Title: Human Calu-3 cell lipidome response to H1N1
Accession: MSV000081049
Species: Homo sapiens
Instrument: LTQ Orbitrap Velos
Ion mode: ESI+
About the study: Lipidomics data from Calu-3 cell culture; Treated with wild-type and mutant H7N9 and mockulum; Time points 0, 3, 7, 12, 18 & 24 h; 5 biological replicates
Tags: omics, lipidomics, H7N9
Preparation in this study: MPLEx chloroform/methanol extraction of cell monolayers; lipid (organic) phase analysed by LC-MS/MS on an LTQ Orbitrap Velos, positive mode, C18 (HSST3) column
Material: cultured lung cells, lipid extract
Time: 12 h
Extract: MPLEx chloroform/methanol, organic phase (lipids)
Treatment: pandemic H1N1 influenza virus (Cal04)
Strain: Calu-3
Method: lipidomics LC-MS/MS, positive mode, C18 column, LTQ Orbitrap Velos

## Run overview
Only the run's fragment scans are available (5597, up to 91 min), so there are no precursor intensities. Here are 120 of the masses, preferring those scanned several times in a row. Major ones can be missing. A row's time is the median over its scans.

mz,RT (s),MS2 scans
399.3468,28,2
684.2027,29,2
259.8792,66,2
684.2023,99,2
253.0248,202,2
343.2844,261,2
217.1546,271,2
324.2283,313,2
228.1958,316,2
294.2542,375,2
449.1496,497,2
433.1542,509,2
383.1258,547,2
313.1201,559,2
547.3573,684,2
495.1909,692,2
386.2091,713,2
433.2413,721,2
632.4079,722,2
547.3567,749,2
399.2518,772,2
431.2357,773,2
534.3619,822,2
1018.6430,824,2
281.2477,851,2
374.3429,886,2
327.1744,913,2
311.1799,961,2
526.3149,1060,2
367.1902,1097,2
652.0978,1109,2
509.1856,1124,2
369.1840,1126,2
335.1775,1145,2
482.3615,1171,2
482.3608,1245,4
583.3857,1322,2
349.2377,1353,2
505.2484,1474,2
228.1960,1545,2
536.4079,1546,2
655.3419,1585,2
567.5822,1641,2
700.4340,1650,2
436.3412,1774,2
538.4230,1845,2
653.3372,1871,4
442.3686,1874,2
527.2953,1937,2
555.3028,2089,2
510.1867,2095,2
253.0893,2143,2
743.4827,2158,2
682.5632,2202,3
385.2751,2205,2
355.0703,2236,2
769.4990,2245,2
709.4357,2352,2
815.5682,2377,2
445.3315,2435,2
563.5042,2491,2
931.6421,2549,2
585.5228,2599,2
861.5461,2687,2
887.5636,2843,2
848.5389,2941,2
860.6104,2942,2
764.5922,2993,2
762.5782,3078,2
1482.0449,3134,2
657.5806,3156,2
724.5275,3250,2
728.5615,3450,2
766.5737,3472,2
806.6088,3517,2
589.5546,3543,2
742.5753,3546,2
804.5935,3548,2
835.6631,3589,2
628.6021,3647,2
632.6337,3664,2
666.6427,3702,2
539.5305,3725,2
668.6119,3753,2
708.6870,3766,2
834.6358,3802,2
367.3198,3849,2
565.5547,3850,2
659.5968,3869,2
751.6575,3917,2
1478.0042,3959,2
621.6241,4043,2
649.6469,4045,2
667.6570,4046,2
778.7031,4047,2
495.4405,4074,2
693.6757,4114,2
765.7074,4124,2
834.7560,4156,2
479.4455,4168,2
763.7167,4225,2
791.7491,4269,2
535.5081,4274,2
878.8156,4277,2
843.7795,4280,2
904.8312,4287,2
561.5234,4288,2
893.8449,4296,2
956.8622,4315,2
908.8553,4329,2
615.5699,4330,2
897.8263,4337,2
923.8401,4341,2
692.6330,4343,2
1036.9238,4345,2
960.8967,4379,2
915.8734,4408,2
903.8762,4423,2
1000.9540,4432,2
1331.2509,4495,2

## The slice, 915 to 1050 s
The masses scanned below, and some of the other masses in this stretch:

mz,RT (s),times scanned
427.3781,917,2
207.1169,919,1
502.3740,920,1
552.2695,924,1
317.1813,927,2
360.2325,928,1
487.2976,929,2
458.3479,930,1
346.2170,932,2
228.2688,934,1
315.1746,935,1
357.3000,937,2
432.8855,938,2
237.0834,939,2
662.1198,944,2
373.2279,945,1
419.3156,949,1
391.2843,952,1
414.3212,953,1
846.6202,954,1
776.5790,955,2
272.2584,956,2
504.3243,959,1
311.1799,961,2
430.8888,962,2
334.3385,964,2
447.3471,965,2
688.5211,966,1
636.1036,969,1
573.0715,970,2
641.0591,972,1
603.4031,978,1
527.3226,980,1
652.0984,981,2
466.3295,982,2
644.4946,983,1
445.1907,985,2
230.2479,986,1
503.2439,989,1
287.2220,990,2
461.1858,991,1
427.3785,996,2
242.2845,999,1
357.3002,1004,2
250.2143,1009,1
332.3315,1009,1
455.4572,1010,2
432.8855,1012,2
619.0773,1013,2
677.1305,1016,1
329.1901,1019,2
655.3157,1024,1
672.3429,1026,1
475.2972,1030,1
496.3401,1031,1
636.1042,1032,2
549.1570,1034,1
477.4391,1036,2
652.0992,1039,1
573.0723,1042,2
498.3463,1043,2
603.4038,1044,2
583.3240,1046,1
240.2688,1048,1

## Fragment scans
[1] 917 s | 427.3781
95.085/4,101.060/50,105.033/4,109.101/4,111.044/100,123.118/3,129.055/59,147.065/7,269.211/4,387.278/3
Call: C26H51O4+; most likely C26H50O4 as [M+H]+. No structure assigned.
Peak formulas, by exact mass: 95.085 C7H11+; 101.060 C5H9O2+; 105.033 C7H5O+; 111.044 C6H7O2+; 129.055 C6H9O3+; 147.065 C6H11O4+; 269.211 C16H29O3+
Ranked candidates for C26H50O4 [M+H]+: 0.21 bis(8-methylnonyl) hexanedioate, CC(C)CCCCCCCOC(=O)CCCCC(=O)OCCCCCCCC(C)C; 0.08 didecyl hexanedioate, CCCCCCCCCCOC(=O)CCCCC(=O)OCCCCCCCCCC; 0.03 bis(5-methyl-2-propan-2-ylhexyl) hexanedioate, CC(C)CCC(COC(=O)CCCCC(=O)OCC(CCC(C)C)C(C)C)C(C)C; 0.68 not listed

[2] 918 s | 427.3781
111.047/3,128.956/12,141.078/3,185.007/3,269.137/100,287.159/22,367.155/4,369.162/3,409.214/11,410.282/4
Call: Ion formula C26H51O4+; adduct and structure open. A better scan would help confirm this. Some main peaks are unassigned, so the spectrum may be mixed.

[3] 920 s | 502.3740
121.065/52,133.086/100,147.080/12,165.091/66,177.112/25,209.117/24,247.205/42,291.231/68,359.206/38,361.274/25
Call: [M+NH4]+ of C27H48O7; a weak lead is CCCCCCCCCc1ccc(OCCOCCOCCOCCOCCOCCO)cc1 or something close to it. Class: Benzene and substituted derivatives.
Peak formulas, by exact mass: 121.065 C8H9O+; 147.080 C10H11O+; 165.091 C10H13O2+; 209.117 C12H17O3+; 247.205 C17H27O+; 359.206 C18H31O7+
Ranked candidates for C27H48O7 [M+NH4]+: 0.27 CCCCCCCCCc1ccc(OCCOCCOCCOCCOCCOCCO)cc1; 0.27 CCCCCCC(C)(C)c1ccc(OCCOCCOCCOCCOCCOCCO)cc1; 0.04 CCC(C)CCC(CC)c1ccc(OCCOCCOCCOCCOCCOCCO)cc1; 0.42 not listed

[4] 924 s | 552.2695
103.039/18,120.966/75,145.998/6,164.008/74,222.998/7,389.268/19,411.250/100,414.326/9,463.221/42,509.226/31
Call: C26H44NNaO8P+; most likely C26H44NO8P as [M+Na]+. No structure assigned.
Peak formulas, by exact mass: 103.039 C4H7O3+; 145.998 C2H6NNaO3P+; 164.008 C2H8NNaO4P+; 222.998 C4H9NaO7P+; 411.250 C24H36NaO4+; 463.221 C23H37NaO6P+; 509.226 C24H39NaO8P+
Ranked candidates for C26H44NO8P [M+Na]+: 0.14 CCCCCC=CCC=CCC=CCC=CCCCC(=O)OC(COC=O)COP(=O)(O)OCCN (in silico); 0.06 CCCCCC=CCC=CCC=CCC=CCCCC(=O)OCC(COP(=O)(O)OCCN)OC=O (in silico); 0.80 not listed

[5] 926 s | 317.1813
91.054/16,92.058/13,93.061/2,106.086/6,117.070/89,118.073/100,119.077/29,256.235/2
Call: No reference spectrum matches. No confident formula. Low-mass fragments fit 117.070 C9H9+, 106.086 C4H12NO2+, 91.054 C7H7+.

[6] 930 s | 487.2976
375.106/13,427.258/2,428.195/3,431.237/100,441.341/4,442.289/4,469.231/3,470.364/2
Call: C29H44O4P+; most likely C29H43O4P as [M+H]+. No structure assigned. A better scan would help confirm this.
Peak formulas, by exact mass: 431.237 C25H36O4P+
Ranked candidates for C29H43O4P [M+H]+: 0.43 CC(C)(C)c1cc2c(c(C(C)(C)C)c1)OP(=O)(O)Oc1c(cc(C(C)(C)C)cc1C(C)(C)C)C2; 0.03 CC(C)(C)c1ccc2c(C(C)(C)C)c1Cc1c(C(C)(C)C)ccc(c1C(C)(C)C)OP(=O)(O)O2; 0.03 COP1(=O)Oc2c(cc(C(C)(C)C)cc2C(C)(C)C)-c2cc(C(C)(C)C)cc(C(C)(C)C)c2O1; 0.03 CC(C)(C)c1cc2c(c(C(C)(C)C)c1)Cc1c(cc(C(C)(C)C)cc1C(C)(C)C)OP(=O)(O)O2; 0.48 not listed

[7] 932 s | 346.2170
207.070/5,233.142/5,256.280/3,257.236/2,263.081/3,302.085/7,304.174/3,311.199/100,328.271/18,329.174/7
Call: Best ion formula, uncertain: C24H28NO+. A better scan would help confirm this. Some main peaks are unassigned, so the spectrum may be mixed.

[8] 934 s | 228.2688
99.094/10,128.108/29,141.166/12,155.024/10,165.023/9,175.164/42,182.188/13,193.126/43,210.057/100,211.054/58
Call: Best ion formula, uncertain: C15H34N+. Some main peaks are unassigned, so the spectrum may be mixed.

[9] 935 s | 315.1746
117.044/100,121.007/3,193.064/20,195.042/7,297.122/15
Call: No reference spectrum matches. Tentative formulas, best first: C15H27N2O3S+ 0.09.

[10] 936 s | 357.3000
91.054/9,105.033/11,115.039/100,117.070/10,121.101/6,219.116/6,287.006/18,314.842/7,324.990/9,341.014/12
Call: C21H41O4+; most likely C21H40O4 as [M+H]+. No structure assigned. A better scan would help confirm this.
Peak formulas, by exact mass: 91.054 C7H7+; 105.033 C7H5O+; 115.039 C5H7O3+; 117.070 C9H9+; 121.101 C9H13+

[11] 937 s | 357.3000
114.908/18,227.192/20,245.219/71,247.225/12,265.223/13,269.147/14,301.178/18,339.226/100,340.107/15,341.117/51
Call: Ion formula C21H41O4+; adduct and structure open. A better scan would help confirm this. Some main peaks are unassigned, so the spectrum may be mixed.

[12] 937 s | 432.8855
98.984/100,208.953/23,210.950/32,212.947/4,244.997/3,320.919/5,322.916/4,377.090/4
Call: Likely inorganic or metal-containing ion.

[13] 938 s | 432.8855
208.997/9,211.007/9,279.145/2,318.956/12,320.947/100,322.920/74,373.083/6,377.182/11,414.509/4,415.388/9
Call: Likely inorganic or metal-containing ion. A better scan would help confirm this.

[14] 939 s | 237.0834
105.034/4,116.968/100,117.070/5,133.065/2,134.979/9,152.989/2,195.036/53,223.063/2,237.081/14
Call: Likely inorganic or metal-containing ion.

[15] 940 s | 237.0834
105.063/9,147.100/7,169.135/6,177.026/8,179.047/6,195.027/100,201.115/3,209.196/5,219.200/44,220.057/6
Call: Likely inorganic or metal-containing ion. A better scan would help confirm this.

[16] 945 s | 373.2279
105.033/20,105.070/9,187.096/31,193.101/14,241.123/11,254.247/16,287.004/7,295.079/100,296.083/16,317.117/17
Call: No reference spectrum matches. No confident formula. Low-mass fragments fit 105.070 C8H9+.

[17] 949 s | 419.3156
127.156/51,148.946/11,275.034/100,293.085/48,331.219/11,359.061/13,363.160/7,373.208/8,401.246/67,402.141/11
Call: Best ion formula, uncertain: C26H43O4+. A better scan would help confirm this. Some main peaks are unassigned, so the spectrum may be mixed.

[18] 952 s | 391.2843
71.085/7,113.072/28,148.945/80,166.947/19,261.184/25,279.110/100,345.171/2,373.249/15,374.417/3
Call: Best ion formula, uncertain: C24H39O4+. Some main peaks are unassigned, so the spectrum may be mixed.

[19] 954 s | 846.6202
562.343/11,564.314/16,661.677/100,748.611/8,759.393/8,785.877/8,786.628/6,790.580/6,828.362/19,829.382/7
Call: Tentatively the lipid PS 40:1 (C46H88NO10P, [M+H]+). A better scan would help confirm this.
Peak formulas, by exact mass: 748.611 C45H82NO7+

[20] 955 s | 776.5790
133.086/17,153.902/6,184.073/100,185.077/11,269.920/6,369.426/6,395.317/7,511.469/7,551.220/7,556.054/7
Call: Best ion formula, uncertain: C42H83NO9P+.
Peak formulas, by exact mass: 184.073 C5H15NO4P+; 395.317 C24H43O4+; 511.469 C32H63O4+

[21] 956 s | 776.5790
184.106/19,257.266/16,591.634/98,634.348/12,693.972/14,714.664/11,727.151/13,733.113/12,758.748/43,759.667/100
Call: Best ion formula, uncertain: C42H83NO9P+. A better scan would help confirm this.

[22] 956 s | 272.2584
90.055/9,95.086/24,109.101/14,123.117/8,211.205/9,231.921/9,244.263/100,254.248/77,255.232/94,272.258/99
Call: C16H34NO2+; most likely C16H33NO2 as [M+H]+. No structure assigned. Class: Organonitrogen compounds.
Peak formulas, by exact mass: 90.055 C3H8NO2+; 95.086 C7H11+; 109.101 C8H13+; 123.117 C9H15+; 211.205 C14H27O+; 244.263 C15H34NO+; 254.248 C16H32NO+; 255.232 C16H31O2+; 272.258 precursor
Ranked candidates for C16H33NO2 [M+H]+: 0.17 Myristoyl Ethanolamide, CCCCCCCCCCCCCC(=O)NCCO; 0.83 not listed

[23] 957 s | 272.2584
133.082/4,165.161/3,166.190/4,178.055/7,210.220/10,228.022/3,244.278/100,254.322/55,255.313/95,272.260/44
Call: Best ion formula, uncertain: C16H34NO2+. Some main peaks are unassigned, so the spectrum may be mixed.

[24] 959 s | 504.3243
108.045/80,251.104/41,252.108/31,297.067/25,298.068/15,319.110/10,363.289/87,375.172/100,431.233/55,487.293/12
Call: Best ion formula, uncertain: C29H47NO4P+. A better scan would help confirm this.
Peak formulas, by exact mass: 319.110 C17H20O4P+; 375.172 C21H28O4P+; 431.233 C25H36O4P+

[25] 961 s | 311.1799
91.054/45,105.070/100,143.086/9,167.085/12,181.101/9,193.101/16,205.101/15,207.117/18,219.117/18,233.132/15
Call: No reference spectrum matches. Tentative formulas, best first: C24H23+ 0.66; C16H27N2O2S+ 0.15. Under C24H23+: peaks explained: 233.132 C18H17+, 219.117 C17H15+, 207.117 C16H15+, 205.101 C16H13+, 193.101 C15H13+, 181.101 C14H13+, 167.085 C13H11+, 143.086 C11H11+, 105.070 C8H9+, 91.054 C7H7+. Mass differences fit C6H6 to 233.132.

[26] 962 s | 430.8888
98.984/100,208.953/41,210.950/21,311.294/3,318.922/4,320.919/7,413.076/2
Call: Likely inorganic or metal-containing ion.

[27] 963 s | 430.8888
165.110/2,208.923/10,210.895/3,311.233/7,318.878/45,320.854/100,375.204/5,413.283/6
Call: Likely inorganic or metal-containing ion. A better scan would help confirm this.

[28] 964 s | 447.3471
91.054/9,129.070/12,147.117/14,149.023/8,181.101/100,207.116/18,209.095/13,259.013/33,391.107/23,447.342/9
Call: Best ion formula, uncertain: C28H47O4+.
Peak formulas, by exact mass: 91.054 C7H7+; 129.070 C10H9+; 147.117 C11H15+; 149.023 C8H5O3+; 181.101 C14H13+; 207.116 C16H15+; 209.095 C15H13O+; 447.342 precursor

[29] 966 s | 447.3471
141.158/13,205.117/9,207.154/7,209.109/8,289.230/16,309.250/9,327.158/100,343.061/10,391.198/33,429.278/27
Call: Best ion formula, uncertain: C28H47O4+. Some main peaks are unassigned, so the spectrum may be mixed.

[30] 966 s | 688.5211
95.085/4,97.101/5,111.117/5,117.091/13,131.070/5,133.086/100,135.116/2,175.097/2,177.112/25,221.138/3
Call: [M+NH4]+ of C34H70O12; a weak lead is CCCCCCCCCCCCOCCOCCOCCOCCOCCOCCOCCOCCOCCOCCOCCO or something close to it.
Peak formulas, by exact mass: 95.085 C7H11+; 97.101 C7H13+; 111.117 C8H15+; 117.091 C6H13O2+; 131.070 C6H11O3+; 133.086 C6H13O3+; 177.112 C8H17O4+

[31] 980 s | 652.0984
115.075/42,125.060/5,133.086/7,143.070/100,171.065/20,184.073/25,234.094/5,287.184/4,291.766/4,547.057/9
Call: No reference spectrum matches. No confident formula. Low-mass fragments fit 133.086 C6H13O3+, 125.060 C7H9O2+, 115.075 C6H11O2+.

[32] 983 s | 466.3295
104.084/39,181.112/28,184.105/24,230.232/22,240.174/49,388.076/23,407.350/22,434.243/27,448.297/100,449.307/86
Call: Ion formula C23H49NO6P+; adduct and structure open. A better scan would help confirm this.

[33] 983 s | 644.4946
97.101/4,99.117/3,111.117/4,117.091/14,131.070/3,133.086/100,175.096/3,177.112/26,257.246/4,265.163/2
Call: [M+NH4]+ of C32H66O11; a weak lead is CCCCCCCCCCCCOCCOCCOCCOCCOCCOCCOCCOCCOCCOCCO or something close to it.
Peak formulas, by exact mass: 97.101 C7H13+; 117.091 C6H13O2+; 133.086 C6H13O3+; 177.112 C8H17O4+; 257.246 C16H33O2+

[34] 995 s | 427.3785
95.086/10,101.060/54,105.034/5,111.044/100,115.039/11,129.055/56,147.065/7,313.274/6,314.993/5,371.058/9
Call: C26H51O4+; most likely C26H50O4 as [M+H]+. No structure assigned. Class: Fatty Acyls.
Peak formulas, by exact mass: 95.086 C7H11+; 101.060 C5H9O2+; 105.034 C7H5O+; 111.044 C6H7O2+; 115.039 C5H7O3+; 129.055 C6H9O3+; 147.065 C6H11O4+; 313.274 C19H37O3+
Ranked candidates for C26H50O4 [M+H]+: 0.21 bis(8-methylnonyl) hexanedioate, CC(C)CCCCCCCOC(=O)CCCCC(=O)OCCCCCCCC(C)C; 0.08 didecyl hexanedioate, CCCCCCCCCCOC(=O)CCCCC(=O)OCCCCCCCCCC; 0.03 bis(5-methyl-2-propan-2-ylhexyl) hexanedioate, CC(C)CCC(COC(=O)CCCCC(=O)OCC(CCC(C)C)C(C)C)C(C)C; 0.68 not listed

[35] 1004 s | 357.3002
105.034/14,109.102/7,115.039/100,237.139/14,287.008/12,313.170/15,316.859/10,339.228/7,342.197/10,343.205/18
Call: Best ion formula, uncertain: C21H41O4+.
Peak formulas, by exact mass: 105.034 C7H5O+; 109.102 C8H13+; 115.039 C5H7O3+

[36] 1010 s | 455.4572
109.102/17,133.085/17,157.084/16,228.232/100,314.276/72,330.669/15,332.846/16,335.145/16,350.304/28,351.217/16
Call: Best ion formula, uncertain: C28H59N2O2+.

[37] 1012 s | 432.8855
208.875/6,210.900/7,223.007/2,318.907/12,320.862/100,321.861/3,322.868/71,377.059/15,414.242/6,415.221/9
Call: Likely inorganic or metal-containing ion. A better scan would help confirm this.

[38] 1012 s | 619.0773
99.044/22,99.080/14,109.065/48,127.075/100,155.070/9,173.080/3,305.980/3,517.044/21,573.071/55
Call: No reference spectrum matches. Tentative formulas, best first: C17H24N4O19P+ 0.25; C23H28BrN2O13+ 0.10. Mass differences fit CH2O2 to 573.071.

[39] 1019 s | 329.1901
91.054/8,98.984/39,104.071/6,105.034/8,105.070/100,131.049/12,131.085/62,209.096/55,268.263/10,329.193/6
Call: C24H25O+; most likely C24H24O as [M+H]+. No structure assigned.
Peak formulas, by exact mass: 91.054 C7H7+; 105.034 C7H5O+; 105.070 C8H9+; 131.049 C9H7O+; 131.085 C10H11+; 209.096 C15H13O+; 329.193 precursor
Ranked candidates for C24H24O [M+H]+: 0.15 CC(CC(CC(=O)c1ccccc1)c1ccccc1)c1ccccc1 (in silico); 0.85 not listed

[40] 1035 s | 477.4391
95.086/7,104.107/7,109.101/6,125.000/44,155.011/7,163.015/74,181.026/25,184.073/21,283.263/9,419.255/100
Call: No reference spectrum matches. No confident formula. Low-mass fragments fit 109.101 C8H13+, 104.107 C5H14NO+, 95.086 C7H11+.

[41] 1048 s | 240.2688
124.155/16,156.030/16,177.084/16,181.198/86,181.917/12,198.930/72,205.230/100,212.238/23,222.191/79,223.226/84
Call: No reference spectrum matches. No confident formula. Mass differences fit C2H4 to 212.238.

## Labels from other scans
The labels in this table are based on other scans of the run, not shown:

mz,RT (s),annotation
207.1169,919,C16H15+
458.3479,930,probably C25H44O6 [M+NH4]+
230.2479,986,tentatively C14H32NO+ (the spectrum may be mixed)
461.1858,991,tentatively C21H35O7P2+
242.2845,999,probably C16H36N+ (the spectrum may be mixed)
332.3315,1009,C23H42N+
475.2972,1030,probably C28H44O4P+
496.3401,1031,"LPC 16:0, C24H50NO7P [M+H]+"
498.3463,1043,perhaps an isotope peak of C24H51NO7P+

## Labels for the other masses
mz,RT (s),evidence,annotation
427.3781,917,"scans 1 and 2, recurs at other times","probably C26H50O4 [M+H]+ (perhaps background, or a peak's tail)"
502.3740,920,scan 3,"tentatively CCCCCCCCCc1ccc(OCCOCCOCCOCCOCCOCCO)cc1 or an isomer, C27H48O7 [M+NH4]+, usually a lab contaminant"
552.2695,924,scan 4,probably C26H44NO8P [M+Na]+
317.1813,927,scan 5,unknown
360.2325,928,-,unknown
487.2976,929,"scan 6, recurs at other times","probably C29H43O4P [M+H]+ (perhaps background, or a peak's tail)"
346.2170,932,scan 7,tentatively C24H28NO+ (the spectrum may be mixed)
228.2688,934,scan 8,tentatively C15H34N+ (the spectrum may be mixed)
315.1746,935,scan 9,unknown
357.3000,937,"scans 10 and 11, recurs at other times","probably C21H40O4 [M+H]+ (perhaps background, or a peak's tail)"
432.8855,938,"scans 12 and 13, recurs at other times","probably an inorganic or metal-containing ion (perhaps background, or a peak's tail)"
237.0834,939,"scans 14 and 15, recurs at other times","probably an inorganic or metal-containing ion (perhaps background, or a peak's tail)"
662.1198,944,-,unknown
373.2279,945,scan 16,unknown
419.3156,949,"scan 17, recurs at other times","tentatively C26H43O4+ (the spectrum may be mixed) (perhaps background, or a peak's tail)"
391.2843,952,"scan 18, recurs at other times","tentatively C24H39O4+ (the spectrum may be mixed) (perhaps background, or a peak's tail)"
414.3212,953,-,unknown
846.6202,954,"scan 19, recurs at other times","tentatively PS 40:1, C46H88NO10P [M+H]+ (perhaps background, or a peak's tail)"
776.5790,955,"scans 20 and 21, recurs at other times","tentatively C42H83NO9P+ (perhaps background, or a peak's tail)"
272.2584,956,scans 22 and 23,probably C16H33NO2 [M+H]+
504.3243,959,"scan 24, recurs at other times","tentatively C29H47NO4P+ (perhaps background, or a peak's tail)"
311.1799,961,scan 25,unknown
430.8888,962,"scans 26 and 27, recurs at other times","probably an inorganic or metal-containing ion (perhaps background, or a peak's tail)"
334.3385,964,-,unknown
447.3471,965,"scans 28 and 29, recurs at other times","tentatively C28H47O4+ (perhaps background, or a peak's tail)"
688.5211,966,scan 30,"tentatively CCCCCCCCCCCCOCCOCCOCCOCCOCCOCCOCCOCCOCCOCCOCCO or an isomer, C34H70O12 [M+NH4]+, usually a lab contaminant"
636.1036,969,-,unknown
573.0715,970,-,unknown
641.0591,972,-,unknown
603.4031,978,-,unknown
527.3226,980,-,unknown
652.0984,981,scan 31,unknown
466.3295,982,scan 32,probably C23H49NO6P+
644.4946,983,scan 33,"tentatively CCCCCCCCCCCCOCCOCCOCCOCCOCCOCCOCCOCCOCCOCCO or an isomer, C32H66O11 [M+NH4]+, usually a lab contaminant"
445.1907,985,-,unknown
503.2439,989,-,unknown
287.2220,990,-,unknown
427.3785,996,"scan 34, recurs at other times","probably C26H50O4 [M+H]+ (perhaps background, or a peak's tail)"
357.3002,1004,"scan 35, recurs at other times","tentatively C21H41O4+ (perhaps background, or a peak's tail)"
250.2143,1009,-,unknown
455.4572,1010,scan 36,tentatively C28H59N2O2+
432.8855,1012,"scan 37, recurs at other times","probably an inorganic or metal-containing ion (perhaps background, or a peak's tail)"
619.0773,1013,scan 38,unknown
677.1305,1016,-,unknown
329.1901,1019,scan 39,probably C24H24O [M+H]+
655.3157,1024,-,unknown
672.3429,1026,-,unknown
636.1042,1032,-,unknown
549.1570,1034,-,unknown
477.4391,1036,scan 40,unknown
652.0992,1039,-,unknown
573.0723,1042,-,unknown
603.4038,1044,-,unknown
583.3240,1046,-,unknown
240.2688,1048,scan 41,unknown